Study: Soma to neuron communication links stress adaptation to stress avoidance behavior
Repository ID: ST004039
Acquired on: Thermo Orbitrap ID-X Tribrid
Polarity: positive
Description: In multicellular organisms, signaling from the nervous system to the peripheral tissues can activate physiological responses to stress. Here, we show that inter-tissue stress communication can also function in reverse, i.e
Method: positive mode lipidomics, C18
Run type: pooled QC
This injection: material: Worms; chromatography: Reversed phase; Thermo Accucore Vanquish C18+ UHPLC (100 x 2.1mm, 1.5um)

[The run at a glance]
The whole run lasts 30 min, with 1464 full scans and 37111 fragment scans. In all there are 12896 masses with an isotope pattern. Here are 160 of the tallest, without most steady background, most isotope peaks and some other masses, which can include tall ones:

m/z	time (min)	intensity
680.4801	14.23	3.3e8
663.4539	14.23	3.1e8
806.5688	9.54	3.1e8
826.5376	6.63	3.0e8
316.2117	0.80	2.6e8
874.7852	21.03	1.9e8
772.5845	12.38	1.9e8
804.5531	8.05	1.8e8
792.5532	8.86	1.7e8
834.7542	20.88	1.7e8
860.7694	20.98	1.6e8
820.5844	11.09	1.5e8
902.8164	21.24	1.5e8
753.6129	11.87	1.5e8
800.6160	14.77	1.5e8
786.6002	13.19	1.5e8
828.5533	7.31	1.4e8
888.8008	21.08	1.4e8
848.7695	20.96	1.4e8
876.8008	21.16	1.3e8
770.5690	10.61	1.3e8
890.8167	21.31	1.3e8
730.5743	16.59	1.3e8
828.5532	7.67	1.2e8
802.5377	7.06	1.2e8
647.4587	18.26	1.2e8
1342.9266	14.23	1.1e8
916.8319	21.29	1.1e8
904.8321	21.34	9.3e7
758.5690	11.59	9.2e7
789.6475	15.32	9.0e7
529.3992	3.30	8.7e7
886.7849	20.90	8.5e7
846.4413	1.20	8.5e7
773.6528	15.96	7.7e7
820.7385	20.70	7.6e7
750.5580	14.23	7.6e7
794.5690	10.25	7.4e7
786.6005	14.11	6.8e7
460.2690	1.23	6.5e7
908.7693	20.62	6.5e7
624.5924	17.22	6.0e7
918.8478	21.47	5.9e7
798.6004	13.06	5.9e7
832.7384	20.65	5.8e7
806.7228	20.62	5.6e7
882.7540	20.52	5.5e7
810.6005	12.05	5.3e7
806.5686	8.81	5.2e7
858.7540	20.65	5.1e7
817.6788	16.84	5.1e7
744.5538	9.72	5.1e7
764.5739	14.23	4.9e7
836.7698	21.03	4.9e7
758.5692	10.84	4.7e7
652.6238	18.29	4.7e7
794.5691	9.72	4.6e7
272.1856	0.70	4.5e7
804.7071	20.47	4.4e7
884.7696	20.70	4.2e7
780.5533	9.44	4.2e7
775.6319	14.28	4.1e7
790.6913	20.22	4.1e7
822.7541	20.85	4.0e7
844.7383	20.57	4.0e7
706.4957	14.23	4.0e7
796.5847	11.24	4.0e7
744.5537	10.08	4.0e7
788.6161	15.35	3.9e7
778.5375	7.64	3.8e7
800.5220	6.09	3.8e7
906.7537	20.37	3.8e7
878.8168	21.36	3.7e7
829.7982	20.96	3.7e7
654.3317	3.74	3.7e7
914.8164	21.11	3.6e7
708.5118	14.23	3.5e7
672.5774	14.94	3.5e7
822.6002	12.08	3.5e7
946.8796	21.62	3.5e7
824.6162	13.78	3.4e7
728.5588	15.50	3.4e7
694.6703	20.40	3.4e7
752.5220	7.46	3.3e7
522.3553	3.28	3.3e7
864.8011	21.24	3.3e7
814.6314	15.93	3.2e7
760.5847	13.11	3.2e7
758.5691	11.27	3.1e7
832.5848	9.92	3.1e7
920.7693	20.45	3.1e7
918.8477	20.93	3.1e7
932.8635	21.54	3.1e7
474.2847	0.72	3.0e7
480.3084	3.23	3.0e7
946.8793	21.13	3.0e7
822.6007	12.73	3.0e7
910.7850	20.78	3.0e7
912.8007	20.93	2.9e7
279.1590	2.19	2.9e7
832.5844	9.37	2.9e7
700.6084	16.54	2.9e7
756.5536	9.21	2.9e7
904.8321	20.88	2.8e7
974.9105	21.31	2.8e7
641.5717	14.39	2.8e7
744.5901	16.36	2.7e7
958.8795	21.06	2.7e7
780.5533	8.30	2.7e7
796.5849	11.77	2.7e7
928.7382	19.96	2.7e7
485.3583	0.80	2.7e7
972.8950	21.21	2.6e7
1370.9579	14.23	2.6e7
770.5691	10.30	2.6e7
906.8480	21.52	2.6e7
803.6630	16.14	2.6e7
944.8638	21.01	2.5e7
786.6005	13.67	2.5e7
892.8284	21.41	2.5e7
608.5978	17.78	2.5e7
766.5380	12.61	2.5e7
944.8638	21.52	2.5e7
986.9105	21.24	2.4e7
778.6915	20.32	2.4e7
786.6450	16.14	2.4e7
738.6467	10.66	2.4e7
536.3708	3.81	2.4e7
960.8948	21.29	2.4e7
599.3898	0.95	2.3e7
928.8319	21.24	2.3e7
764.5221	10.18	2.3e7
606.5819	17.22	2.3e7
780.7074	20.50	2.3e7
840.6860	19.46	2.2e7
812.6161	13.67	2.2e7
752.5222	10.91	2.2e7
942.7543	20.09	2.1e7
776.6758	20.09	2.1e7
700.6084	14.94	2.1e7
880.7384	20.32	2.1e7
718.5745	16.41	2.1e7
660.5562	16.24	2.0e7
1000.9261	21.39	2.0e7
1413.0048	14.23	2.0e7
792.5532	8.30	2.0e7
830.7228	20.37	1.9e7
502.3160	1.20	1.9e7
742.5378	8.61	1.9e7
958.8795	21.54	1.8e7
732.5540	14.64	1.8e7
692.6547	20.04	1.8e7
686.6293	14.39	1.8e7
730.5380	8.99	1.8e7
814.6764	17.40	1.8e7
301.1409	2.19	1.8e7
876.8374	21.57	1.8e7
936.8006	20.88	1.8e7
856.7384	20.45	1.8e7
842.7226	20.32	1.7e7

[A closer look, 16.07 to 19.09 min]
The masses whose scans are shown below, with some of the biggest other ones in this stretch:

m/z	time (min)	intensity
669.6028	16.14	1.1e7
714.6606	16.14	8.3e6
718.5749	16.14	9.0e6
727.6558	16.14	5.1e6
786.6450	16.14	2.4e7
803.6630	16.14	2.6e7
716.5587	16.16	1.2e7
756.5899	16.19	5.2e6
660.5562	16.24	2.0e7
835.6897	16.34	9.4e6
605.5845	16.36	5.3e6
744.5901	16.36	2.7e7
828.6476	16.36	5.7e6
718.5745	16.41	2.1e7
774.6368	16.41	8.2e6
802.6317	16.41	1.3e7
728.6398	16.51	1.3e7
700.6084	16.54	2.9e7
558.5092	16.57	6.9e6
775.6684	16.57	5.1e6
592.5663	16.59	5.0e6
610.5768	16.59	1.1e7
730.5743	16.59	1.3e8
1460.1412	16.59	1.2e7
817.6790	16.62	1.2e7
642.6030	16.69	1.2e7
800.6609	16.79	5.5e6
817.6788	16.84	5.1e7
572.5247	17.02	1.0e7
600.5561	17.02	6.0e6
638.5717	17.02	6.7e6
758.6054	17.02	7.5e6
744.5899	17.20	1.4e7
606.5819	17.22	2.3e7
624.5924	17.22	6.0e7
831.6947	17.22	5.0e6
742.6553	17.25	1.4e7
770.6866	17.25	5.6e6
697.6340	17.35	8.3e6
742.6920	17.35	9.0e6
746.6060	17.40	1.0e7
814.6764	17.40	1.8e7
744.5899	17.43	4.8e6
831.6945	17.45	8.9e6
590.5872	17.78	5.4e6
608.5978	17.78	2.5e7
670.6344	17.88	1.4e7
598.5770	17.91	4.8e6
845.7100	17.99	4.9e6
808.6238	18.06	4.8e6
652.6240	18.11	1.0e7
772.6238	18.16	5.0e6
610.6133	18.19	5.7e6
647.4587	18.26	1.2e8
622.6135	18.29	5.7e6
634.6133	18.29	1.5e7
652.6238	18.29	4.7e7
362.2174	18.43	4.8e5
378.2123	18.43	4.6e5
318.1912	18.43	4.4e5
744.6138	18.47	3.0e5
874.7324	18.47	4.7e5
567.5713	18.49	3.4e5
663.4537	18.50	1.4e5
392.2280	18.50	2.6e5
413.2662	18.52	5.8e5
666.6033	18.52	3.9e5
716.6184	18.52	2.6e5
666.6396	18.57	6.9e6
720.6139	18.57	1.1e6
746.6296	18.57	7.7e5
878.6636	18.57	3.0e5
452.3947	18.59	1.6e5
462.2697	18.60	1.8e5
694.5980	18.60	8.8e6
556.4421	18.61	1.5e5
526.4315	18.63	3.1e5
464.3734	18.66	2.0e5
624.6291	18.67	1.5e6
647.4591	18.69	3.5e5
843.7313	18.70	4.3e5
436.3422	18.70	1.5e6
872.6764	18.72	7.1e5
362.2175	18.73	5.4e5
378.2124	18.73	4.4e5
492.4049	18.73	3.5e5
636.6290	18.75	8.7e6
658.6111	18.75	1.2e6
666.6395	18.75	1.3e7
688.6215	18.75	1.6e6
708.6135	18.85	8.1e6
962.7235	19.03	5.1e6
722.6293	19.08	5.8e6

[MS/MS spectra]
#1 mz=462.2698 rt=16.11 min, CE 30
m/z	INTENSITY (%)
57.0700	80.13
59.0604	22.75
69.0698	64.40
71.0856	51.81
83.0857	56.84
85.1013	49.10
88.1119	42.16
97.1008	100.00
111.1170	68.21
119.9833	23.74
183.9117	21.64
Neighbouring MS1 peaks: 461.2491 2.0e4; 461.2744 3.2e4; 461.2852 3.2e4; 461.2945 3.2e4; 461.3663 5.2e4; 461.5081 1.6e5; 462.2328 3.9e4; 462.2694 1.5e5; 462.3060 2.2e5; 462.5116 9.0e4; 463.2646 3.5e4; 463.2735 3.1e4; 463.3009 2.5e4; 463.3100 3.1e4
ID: Formula candidates: C22H40NO9+, score 0.91. Under C22H40NO9+: peaks explained: 111.1170 C8H15+, 97.1008 C7H13+, 85.1013 C6H13+, 83.0857 C6H11+, 71.0856 C5H11+, 69.0698 C5H9+, 57.0700 C4H9+. The spectrum may be mixed.

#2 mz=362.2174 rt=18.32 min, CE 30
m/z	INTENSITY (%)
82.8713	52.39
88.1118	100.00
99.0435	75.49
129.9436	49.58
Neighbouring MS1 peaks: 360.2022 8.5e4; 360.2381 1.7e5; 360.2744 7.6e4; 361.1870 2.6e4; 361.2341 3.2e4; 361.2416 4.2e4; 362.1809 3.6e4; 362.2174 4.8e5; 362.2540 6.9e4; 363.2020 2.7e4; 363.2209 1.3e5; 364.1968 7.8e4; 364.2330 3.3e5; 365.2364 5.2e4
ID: Ion formula probably C17H32NO7+. This scan alone may not settle the call.
Annotated peaks:
- m/z 99.0435 C5H7O2+

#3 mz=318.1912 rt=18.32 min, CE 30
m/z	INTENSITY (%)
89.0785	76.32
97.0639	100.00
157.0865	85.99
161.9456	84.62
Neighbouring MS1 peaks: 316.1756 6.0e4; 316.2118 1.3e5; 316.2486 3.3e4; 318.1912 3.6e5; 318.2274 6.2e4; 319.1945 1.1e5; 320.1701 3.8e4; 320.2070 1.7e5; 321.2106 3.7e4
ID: Ion formula C15H28NO6+; adduct and structure open. This scan alone may not settle the call.
Annotated peaks:
- m/z 97.0639 C6H9O+
- m/z 157.0865 C8H13O3+

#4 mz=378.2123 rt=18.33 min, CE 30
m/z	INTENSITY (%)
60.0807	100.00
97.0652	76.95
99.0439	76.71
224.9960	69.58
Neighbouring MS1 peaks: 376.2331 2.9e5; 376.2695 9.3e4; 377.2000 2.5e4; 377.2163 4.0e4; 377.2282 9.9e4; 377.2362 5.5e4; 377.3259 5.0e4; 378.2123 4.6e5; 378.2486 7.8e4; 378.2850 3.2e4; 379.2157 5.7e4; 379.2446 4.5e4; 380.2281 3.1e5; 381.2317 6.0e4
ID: Ion formula C17H32NO8+; adduct and structure open. This scan alone may not settle the call.
Annotated peaks:
- m/z 97.0652 C6H9O+
- m/z 99.0439 C5H7O2+

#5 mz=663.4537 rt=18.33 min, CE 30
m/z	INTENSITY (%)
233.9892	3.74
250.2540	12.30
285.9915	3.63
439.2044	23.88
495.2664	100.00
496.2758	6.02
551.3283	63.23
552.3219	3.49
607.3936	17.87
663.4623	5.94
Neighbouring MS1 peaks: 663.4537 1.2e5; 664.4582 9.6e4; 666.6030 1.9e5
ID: Likely Tris(2,4-di-tert-butylphenyl)phosphate, CC(C)(C)c1ccc(OP(=O)(Oc2ccc(C(C)(C)C)cc2C(C)(C)C)Oc2ccc(C(C)(C)C)cc2C(C)(C)C)c(C(C)(C)C)c1 (C42H63O4P, [M+H]+). Class: Organic phosphoric acids and derivatives.
Chance of each structure for C42H63O4P [M+H]+:
- Tris(2,4-di-tert-butylphenyl)phosphate, CC(C)(C)c1ccc(OP(=O)(Oc2ccc(C(C)(C)C)cc2C(C)(C)C)Oc2ccc(C(C)(C)C)cc2C(C)(C)C)c(C(C)(C)C)c1 0.80
- not listed 0.20
Annotated peaks:
- m/z 495.2664 C30H40O4P+
- m/z 551.3283 C34H48O4P+

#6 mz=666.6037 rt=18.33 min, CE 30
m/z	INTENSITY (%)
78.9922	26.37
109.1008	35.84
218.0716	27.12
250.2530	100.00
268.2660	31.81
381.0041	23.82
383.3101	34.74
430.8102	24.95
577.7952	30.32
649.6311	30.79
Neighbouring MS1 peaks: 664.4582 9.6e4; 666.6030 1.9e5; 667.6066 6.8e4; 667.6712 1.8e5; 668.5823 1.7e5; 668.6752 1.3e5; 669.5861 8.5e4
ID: Ion formula C41H80NO5+; adduct and structure open. This scan alone may not settle the call.

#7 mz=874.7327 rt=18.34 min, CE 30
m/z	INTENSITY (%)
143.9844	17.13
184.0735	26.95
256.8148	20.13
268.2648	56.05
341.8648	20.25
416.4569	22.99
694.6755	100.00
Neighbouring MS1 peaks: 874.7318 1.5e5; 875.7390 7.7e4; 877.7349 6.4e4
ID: Ion formula C50H100NO10+; adduct and structure open. This scan alone may not settle the call.

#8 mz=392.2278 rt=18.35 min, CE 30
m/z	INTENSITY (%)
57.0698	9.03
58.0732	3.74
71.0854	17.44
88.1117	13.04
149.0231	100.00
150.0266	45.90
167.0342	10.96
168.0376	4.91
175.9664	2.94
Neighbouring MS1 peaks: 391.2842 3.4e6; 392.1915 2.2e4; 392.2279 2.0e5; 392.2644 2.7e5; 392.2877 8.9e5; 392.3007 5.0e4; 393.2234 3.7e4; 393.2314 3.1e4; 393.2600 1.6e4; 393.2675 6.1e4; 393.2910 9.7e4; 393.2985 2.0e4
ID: Ion formula probably C18H34NO8+. Another ion of the same compound would help confirm this. The spectrum may be mixed.
Annotated peaks:
- m/z 57.0698 C4H9+
- m/z 71.0854 C5H11+
- m/z 88.1117 C5H14N+
- m/z 149.0231 C8H5O3+
- m/z 167.0342 C8H7O4+

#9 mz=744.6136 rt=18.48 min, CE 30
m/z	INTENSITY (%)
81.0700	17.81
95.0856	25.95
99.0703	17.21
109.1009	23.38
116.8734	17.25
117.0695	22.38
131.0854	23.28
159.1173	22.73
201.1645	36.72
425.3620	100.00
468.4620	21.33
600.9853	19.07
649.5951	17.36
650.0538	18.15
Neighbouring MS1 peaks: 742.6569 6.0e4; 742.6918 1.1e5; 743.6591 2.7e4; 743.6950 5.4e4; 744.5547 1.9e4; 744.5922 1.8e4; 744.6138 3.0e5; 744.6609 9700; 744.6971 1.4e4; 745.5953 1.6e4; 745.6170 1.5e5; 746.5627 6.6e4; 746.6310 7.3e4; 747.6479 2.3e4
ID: Likely formula C46H78O6 ([M+NH4]+, ion C46H82NO6+).
Annotated peaks:
- m/z 81.0700 C6H9+
- m/z 95.0856 C7H11+
- m/z 109.1009 C8H13+
- m/z 117.0695 C9H9+
- m/z 131.0854 C10H11+
- m/z 159.1173 C12H15+
- m/z 425.3620 C26H49O4+

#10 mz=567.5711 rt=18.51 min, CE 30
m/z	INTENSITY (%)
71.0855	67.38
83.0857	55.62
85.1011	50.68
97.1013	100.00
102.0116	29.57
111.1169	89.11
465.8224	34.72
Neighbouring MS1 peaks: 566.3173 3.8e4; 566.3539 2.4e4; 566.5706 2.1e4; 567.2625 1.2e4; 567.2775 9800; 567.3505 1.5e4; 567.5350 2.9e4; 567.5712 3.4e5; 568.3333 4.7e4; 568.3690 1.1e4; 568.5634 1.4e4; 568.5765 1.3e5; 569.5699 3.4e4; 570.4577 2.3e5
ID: Ion C37H75O3+; neutral C37H74O3, RDBE 1; structure open.
Annotated peaks:
- m/z 71.0855 C5H11+
- m/z 83.0857 C6H11+
- m/z 85.1011 C6H13+
- m/z 97.1013 C7H13+
- m/z 111.1169 C8H15+

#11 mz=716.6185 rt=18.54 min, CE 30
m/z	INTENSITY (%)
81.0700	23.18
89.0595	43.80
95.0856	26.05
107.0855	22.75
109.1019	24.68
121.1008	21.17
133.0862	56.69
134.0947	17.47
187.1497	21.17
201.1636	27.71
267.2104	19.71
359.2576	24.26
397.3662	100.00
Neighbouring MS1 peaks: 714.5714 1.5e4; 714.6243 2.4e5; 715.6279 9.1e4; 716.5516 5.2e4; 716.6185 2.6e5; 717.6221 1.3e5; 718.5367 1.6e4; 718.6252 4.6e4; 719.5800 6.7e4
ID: Likely formula C45H78O5 ([M+NH4]+, ion C45H82NO5+).
Annotated peaks:
- m/z 81.0700 C6H9+
- m/z 95.0856 C7H11+
- m/z 107.0855 C8H11+
- m/z 109.1019 C8H13+
- m/z 121.1008 C9H13+
- m/z 201.1636 C15H21+
- m/z 267.2104 C20H27+
- m/z 359.2576 C23H35O3+
- m/z 397.3662 C25H49O3+

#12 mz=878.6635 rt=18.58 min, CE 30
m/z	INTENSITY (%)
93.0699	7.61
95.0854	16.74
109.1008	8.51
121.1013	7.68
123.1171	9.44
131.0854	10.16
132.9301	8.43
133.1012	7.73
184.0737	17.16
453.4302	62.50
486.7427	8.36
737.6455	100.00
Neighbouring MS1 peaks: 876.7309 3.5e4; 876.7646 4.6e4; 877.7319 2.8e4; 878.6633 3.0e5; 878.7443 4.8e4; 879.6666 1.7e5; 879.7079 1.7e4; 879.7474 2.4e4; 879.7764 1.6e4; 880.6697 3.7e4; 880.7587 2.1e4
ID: Ion formula C51H93NO8P+; adduct and structure open.
Annotated peaks:
- m/z 93.0699 C7H9+
- m/z 95.0854 C7H11+
- m/z 109.1008 C8H13+
- m/z 121.1013 C9H13+
- m/z 123.1171 C9H15+
- m/z 131.0854 C10H11+
- m/z 133.1012 C10H13+
- m/z 184.0737 C5H15NO4P+
- m/z 453.4302 C29H57O3+

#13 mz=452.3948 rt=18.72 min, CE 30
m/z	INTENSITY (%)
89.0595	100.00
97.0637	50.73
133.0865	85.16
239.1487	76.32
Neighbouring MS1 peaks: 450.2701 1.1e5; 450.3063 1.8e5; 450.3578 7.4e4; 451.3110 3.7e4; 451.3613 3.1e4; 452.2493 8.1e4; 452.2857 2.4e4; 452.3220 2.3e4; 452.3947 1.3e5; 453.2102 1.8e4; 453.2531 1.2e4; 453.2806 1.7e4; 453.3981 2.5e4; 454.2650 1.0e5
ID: Tentatively CCCCCCCCCCCCCCOCCOCCOCCOCCOCCO or a related isomer (C24H50O6, [M+NH4]+).
Annotated peaks:
- m/z 97.0637 C6H9O+
- m/z 239.1487 C10H23O6+

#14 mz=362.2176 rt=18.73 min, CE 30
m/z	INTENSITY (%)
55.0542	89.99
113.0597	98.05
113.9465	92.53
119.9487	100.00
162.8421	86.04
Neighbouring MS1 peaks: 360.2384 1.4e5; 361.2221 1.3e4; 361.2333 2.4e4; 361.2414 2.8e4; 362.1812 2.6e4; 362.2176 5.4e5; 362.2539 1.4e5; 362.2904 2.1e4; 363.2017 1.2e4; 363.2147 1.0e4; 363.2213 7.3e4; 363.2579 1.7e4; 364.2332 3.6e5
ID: Ion formula probably C17H32NO7+. This scan alone may not settle the call. Some main peaks are unassigned, so the spectrum may be mixed.

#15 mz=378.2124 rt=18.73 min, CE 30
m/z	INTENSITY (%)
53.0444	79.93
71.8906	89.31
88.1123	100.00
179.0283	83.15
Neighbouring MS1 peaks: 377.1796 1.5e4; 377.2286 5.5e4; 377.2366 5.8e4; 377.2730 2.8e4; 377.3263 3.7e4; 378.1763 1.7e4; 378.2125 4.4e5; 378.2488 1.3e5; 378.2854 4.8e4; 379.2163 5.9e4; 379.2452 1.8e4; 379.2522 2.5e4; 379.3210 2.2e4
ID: Ion formula C17H32NO8+; adduct and structure open. This scan alone may not settle the call. Some main peaks are unassigned, so the spectrum may be mixed.

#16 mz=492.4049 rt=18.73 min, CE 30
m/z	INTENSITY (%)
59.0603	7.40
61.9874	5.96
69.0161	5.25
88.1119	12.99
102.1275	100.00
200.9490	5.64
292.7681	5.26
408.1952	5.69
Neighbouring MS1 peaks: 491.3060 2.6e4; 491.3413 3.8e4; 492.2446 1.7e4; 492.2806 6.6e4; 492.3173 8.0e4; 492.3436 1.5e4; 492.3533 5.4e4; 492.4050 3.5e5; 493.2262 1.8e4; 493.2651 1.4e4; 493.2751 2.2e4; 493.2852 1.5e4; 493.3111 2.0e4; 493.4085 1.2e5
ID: Ion formula probably C30H54NO4+.
Annotated peaks:
- m/z 88.1119 C5H14N+
- m/z 102.1275 C6H16N+

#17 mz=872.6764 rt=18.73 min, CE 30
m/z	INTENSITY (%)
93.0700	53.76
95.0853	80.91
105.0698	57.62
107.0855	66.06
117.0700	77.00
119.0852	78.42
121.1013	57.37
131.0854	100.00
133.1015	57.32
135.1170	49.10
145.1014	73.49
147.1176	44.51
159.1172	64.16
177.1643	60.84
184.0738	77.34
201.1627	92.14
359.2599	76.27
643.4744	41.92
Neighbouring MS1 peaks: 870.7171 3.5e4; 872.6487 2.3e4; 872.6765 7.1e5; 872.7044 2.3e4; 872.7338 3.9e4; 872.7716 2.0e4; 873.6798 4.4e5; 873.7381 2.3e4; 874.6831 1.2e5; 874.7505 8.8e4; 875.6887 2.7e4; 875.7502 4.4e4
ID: Precursor ion composition C56H90NO6+; no structure assigned.
Annotated peaks:
- m/z 93.0700 C7H9+
- m/z 95.0853 C7H11+
- m/z 105.0698 C8H9+
- m/z 107.0855 C8H11+
- m/z 117.0700 C9H9+
- m/z 119.0852 C9H11+
- m/z 121.1013 C9H13+
- m/z 131.0854 C10H11+
- m/z 133.1015 C10H13+
- m/z 135.1170 C10H15+
- m/z 145.1014 C11H13+
- m/z 159.1172 C12H15+
- m/z 177.1643 C13H21+
- m/z 201.1627 C15H21+
- m/z 359.2599 C26H33N+•

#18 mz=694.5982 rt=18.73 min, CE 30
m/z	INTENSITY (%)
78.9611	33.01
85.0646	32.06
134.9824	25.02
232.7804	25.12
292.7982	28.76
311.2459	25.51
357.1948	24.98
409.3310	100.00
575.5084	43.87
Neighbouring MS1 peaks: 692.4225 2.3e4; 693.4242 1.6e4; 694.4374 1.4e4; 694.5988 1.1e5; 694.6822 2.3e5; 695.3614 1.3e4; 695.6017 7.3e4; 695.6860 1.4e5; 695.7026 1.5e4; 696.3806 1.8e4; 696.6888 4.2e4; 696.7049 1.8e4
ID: Ion formula C42H80NO6+; adduct and structure open. This scan alone may not settle the call. The spectrum may be mixed.

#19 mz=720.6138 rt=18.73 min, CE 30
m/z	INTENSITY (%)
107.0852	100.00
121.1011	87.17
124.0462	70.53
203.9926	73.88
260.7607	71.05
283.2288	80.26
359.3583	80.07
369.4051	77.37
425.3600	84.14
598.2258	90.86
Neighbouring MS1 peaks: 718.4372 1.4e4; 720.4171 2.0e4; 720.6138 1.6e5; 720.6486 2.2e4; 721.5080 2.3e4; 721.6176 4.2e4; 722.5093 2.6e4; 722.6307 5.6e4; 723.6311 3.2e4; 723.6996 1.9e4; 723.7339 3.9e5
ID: Ion formula C44H82NO6+; adduct and structure open. This scan alone may not settle the call.

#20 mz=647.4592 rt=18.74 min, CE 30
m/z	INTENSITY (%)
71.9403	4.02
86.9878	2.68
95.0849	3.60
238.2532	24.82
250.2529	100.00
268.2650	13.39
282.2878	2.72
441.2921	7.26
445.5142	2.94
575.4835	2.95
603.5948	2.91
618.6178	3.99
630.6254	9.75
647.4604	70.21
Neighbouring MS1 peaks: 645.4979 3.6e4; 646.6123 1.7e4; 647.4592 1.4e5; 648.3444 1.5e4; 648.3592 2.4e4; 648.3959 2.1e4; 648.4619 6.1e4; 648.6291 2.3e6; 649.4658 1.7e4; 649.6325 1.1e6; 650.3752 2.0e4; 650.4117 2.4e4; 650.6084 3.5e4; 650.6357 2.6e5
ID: Ion formula probably C42H64O3P+. This scan alone may not settle the call. Some main peaks are unassigned, so the spectrum may be mixed.

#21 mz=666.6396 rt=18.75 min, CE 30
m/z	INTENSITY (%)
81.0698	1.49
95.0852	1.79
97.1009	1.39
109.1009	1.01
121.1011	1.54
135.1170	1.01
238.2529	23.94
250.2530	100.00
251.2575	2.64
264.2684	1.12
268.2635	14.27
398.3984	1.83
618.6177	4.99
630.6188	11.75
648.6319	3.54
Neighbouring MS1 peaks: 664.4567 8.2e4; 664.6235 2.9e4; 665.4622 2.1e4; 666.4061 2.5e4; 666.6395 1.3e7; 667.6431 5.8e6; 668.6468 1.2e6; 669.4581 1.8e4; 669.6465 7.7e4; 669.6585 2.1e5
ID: Probably Cer 42:1;O3, C42H83NO4, as [M+H]+.
Annotated peaks:
- m/z 238.2529 C16H32N+
- m/z 250.2530 C17H32N+
- m/z 268.2635 C17H34NO+
- m/z 618.6177 C41H80NO2+
- m/z 630.6188 C42H80NO2+

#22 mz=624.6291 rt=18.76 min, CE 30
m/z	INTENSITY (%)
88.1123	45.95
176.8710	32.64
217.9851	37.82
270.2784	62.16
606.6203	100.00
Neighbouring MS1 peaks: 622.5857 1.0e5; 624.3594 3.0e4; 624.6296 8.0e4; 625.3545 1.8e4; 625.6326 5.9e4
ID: Ion formula probably C40H82NO3+.

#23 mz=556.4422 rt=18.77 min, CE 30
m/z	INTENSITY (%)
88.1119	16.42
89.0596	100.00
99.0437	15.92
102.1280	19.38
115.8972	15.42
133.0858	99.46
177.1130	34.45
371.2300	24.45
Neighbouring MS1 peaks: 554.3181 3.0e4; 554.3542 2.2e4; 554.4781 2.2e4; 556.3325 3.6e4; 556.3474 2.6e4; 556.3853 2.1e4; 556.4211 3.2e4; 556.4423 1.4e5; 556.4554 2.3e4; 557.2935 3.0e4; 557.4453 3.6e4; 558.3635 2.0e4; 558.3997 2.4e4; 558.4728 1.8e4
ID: Likely Octaethylene glycol monododecyl ether, CCCCCCCCCCCCOCCOCCOCCOCCOCCOCCOCCOCCO or a close isomer (C28H58O9, [M+NH4]+). Class: Organooxygen compounds.
Annotated peaks:
- m/z 89.0596 C4H9O2+
- m/z 99.0437 C5H7O2+
- m/z 133.0858 C6H13O3+

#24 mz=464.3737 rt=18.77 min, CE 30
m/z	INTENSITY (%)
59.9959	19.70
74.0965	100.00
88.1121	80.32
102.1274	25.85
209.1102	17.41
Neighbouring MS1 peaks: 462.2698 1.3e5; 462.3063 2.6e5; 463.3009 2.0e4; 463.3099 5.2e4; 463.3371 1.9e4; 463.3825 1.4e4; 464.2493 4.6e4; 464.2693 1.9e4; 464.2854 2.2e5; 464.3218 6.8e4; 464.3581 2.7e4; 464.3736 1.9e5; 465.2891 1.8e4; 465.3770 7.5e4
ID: Ion formula C28H50NO4+; adduct and structure open. This scan alone may not settle the call. The spectrum may be mixed.
Annotated peaks:
- m/z 74.0965 C4H12N+
- m/z 88.1121 C5H14N+
- m/z 102.1274 C6H16N+

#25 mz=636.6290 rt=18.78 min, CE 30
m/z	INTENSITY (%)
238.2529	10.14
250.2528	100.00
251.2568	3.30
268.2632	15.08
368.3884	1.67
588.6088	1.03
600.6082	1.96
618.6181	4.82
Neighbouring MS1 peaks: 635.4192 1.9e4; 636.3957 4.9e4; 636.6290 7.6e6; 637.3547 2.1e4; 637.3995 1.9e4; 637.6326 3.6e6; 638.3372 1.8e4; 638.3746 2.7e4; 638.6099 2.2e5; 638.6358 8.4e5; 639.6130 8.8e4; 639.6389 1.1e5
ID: Likely formula C41H81NO3 ([M+H]+, ion C41H82NO3+).
Annotated peaks:
- m/z 238.2529 C16H32N+
- m/z 250.2528 C17H32N+
- m/z 268.2632 C17H34NO+
- m/z 618.6181 C41H80NO2+

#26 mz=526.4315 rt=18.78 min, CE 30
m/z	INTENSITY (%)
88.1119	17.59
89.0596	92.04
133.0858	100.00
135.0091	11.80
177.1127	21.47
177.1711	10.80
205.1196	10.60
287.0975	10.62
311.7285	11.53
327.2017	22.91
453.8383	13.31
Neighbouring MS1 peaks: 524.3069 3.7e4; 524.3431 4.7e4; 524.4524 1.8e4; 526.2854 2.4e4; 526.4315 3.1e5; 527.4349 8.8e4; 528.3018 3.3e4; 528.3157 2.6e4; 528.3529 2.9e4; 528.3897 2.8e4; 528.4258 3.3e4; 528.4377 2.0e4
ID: Likely formula C27H56O8 ([M+NH4]+, ion C27H60NO8+).
Chance of each structure for C27H56O8 [M+NH4]+:
- CCCCCCCCCCCCCOCCOCCOCCOCCOCCOCCOCCO 0.26
- CCCCCCCCCCCC(C)OCCOCCOCCOCCOCCOCCOCCO (in silico) 0.06
- not listed 0.68
Annotated peaks:
- m/z 327.2017 C14H31O8+

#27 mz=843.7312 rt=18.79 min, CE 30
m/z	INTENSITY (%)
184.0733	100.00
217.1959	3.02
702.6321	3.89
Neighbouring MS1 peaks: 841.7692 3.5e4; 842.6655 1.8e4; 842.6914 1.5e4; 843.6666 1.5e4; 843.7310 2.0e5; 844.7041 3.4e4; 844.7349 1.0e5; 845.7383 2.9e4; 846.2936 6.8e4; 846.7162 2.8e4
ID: Probably SM 44:1;O2, C49H99N2O6P, as [M+H]+.
Annotated peaks:
- m/z 184.0733 C5H15NO4P+

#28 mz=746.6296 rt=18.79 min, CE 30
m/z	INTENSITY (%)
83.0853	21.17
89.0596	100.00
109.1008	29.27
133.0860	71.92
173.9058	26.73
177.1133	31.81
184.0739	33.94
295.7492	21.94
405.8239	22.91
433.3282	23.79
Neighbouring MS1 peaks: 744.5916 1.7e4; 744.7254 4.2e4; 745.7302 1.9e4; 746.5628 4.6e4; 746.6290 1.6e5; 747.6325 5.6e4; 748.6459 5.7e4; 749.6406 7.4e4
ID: Small ions: 133.0860 C6H13O3+, 109.1008 C8H13+, 89.0596 C4H9O2+, 83.0853 C6H11+. Often a marker: 133.0860 (polyethylene glycol unit), 89.0596 (polyethylene glycol unit); isomers are possible.

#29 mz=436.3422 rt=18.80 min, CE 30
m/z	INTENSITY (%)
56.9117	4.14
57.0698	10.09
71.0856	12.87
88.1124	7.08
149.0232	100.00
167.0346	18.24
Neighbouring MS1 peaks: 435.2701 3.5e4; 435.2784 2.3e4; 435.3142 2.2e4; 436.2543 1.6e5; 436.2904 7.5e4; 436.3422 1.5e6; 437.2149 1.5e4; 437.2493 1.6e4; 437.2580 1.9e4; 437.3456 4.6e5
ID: Likely formula C26H42O4 ([M+NH4]+, ion C26H46NO4+).
Chance of each structure for C26H42O4 [M+NH4]+:
- Dinonyl phthalate, CCCCCCCCCOC(=O)c1ccccc1C(=O)OCCCCCCCCC 0.11
- Octyl decyl phthalate, CCCCCCCCCCOC(=O)c1ccccc1C(=O)OCCCCCCCC 0.05
- 1-O-heptyl 2-O-undecyl benzene-1,2-dicarboxylate, CCCCCCCCCCCOC(=O)c1ccccc1C(=O)OCCCCCCC 0.04
- bis(2-ethylheptyl) benzene-1,2-dicarboxylate, CCCCCC(CC)COC(=O)c1ccccc1C(=O)OCC(CC)CCCCC 0.03
- not listed 0.77
Annotated peaks:
- m/z 57.0698 C4H9+
- m/z 71.0856 C5H11+
- m/z 149.0232 C8H5O3+
- m/z 167.0346 C8H7O4+

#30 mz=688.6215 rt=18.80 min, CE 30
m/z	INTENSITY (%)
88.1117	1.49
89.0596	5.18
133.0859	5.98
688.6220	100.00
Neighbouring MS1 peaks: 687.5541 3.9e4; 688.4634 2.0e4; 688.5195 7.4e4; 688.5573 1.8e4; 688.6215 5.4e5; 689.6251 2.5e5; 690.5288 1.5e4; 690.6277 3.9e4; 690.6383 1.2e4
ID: Appears at about the same time as scan 21, and together they fit one molecule, C42H83NO4, as [M+H]+ there and [M+Na]+ here. The ion is then C42H83NNaO4+.
Annotated peaks:
- m/z 88.1117 C5H14N+
- m/z 688.6220 C42H83NNaO4+ (precursor)

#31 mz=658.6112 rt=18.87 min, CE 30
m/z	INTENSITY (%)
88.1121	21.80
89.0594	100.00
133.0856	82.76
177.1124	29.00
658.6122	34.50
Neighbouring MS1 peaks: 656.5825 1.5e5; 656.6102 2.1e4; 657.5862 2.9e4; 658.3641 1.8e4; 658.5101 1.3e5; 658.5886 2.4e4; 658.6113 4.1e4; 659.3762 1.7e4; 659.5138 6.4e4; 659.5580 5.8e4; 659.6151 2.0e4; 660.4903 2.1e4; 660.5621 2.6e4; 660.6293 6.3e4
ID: Appears at about the same time as scan 25, and together they fit one molecule, C41H81NO3, as [M+H]+ there and [M+Na]+ here. A weak lead: Cer 41:1;O2, C41H81NO3, [M+Na]+. The spectrum may be mixed.
Annotated peaks:
- m/z 88.1121 C5H14N+
- m/z 658.6122 C41H81NNaO3+ (precursor)

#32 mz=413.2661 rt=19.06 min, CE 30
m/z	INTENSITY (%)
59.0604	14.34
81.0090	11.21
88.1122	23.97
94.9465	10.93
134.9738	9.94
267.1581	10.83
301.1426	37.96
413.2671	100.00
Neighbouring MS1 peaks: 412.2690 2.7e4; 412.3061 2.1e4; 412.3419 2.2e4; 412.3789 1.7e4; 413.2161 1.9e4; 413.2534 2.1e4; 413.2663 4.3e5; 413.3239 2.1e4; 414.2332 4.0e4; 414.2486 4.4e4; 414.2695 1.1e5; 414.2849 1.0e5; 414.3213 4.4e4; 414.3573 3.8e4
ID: Ion formula C24H38NaO4+; adduct and structure open. This scan alone may not settle the call.

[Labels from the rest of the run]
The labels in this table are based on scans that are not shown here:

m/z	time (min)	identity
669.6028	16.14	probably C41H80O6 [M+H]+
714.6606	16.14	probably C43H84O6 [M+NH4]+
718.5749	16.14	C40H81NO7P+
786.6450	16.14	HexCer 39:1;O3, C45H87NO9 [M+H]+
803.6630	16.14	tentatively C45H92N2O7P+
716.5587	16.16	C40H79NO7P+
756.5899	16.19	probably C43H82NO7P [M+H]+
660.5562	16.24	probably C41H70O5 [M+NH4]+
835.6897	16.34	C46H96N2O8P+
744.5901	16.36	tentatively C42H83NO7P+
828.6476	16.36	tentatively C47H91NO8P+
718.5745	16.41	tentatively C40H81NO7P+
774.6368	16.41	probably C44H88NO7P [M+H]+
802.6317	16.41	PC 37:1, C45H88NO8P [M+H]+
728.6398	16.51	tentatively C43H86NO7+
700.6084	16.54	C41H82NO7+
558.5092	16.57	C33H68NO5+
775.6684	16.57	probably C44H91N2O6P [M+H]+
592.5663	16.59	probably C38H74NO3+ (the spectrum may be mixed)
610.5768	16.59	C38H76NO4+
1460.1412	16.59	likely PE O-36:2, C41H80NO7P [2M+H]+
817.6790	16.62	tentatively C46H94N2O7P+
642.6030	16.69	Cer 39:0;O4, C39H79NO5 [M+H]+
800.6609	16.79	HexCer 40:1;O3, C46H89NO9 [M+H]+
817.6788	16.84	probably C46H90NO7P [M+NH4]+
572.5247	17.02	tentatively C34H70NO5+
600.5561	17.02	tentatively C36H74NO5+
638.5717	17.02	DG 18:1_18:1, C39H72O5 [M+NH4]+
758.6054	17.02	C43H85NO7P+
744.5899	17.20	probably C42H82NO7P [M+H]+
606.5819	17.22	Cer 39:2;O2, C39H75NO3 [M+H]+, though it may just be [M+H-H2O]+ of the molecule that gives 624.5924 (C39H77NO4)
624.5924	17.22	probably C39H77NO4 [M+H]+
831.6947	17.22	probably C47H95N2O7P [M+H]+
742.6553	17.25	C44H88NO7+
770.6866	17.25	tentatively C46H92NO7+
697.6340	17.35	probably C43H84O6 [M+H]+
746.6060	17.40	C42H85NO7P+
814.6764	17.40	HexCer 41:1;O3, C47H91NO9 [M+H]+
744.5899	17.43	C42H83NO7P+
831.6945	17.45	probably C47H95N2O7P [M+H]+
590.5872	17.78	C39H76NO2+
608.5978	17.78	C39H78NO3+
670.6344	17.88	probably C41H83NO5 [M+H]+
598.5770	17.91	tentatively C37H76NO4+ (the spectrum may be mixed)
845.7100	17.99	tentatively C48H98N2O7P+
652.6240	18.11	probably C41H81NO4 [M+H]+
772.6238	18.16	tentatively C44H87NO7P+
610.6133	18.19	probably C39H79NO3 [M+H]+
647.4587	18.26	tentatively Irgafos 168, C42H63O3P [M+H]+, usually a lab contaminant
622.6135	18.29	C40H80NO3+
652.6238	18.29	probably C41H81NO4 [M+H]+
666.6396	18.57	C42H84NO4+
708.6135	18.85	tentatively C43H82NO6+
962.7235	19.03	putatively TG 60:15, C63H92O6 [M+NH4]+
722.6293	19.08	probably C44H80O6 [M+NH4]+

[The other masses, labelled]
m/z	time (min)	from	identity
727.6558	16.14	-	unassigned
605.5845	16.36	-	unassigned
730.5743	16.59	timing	probably [M+H]+ of the molecule that gives 1460.1412 (likely PE O-36:2)
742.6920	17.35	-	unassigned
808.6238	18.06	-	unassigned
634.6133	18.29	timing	probably [M+H-H2O]+ of the molecule that gives 652.6238 (C41H81NO4)
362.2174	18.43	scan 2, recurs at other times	tentatively C17H32NO7+ (perhaps background, or a peak's tail)
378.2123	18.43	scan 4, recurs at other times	probably C17H32NO8+ (perhaps background, or a peak's tail)
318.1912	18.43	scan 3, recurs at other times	probably C15H28NO6+ (perhaps background, or a peak's tail)
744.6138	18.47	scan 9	probably C46H78O6 [M+NH4]+
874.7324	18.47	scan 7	probably C50H100NO10+
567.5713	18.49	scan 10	C37H75O3+
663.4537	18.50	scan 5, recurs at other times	likely Tris(2,4-di-tert-butylphenyl)phosphate, C42H63O4P [M+H]+, usually a lab contaminant (perhaps background, or a peak's tail)
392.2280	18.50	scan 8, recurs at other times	tentatively C18H34NO8+ (the spectrum may be mixed) (perhaps background, or a peak's tail)
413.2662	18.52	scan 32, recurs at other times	probably C24H38NaO4+ (perhaps background, or a peak's tail)
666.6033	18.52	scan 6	probably C41H80NO5+
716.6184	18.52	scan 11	probably C45H78O5 [M+NH4]+
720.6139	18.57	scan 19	probably C44H82NO6+
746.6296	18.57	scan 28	unassigned
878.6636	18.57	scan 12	C51H93NO8P+
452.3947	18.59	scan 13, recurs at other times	tentatively CCCCCCCCCCCCCCOCCOCCOCCOCCOCCO or an isomer, C24H50O6 [M+NH4]+, usually a lab contaminant (perhaps background, or a peak's tail)
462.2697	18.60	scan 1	unassigned
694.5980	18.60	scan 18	probably C42H80NO6+ (the spectrum may be mixed)
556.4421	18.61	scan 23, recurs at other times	likely Octaethylene glycol monododecyl ether or an isomer, C28H58O9 [M+NH4]+, usually a lab contaminant (perhaps background, or a peak's tail)
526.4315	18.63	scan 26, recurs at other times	probably C27H56O8 [M+NH4]+ (perhaps background, or a peak's tail)
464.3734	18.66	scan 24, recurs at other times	probably C28H50NO4+ (the spectrum may be mixed) (perhaps background, or a peak's tail)
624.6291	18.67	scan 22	tentatively C40H82NO3+
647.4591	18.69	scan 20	tentatively C42H64O3P+ (the spectrum may be mixed)
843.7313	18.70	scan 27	likely SM 44:1;O2, C49H99N2O6P [M+H]+
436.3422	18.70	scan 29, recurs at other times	probably C26H42O4 [M+NH4]+ (perhaps background, or a peak's tail)
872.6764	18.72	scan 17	C56H90NO6+
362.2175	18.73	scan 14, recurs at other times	tentatively C17H32NO7+ (the spectrum may be mixed) (perhaps background, or a peak's tail)
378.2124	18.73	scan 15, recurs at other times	probably C17H32NO8+ (the spectrum may be mixed) (perhaps background, or a peak's tail)
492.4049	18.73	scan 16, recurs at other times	tentatively C30H54NO4+ (perhaps background, or a peak's tail)
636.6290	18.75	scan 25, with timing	probably [M+H]+ of the molecule that gives 658.6111 (tentatively Cer 41:1;O2)
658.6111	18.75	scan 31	tentatively Cer 41:1;O2, C41H81NO3 [M+Na]+ (the spectrum may be mixed)
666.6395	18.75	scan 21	likely Cer 42:1;O3, C42H83NO4 [M+H]+
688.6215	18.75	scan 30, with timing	probably [M+Na]+ of the molecule that gives 666.6395 (likely Cer 42:1;O3)

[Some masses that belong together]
- At 16.59 min, 2 masses probably come from one molecule, likely PE O-36:2 (C41H80NO7P): 1460.1412 [2M+H]+ and 730.5743 [M+H]+.
- At 18.29 min, 2 masses probably come from one molecule, C41H81NO4: 652.6238 [M+H]+ and 634.6133 [M+H-H2O]+.
- At 18.75 min, 2 masses probably come from one molecule, likely Cer 42:1;O3 (C42H83NO4): 666.6395 [M+H]+ and 688.6215 [M+Na]+.
- At 18.75 min, 2 masses probably come from one molecule, tentatively Cer 41:1;O2 (C41H81NO3): 658.6111 [M+Na]+ and 636.6290 [M+H]+.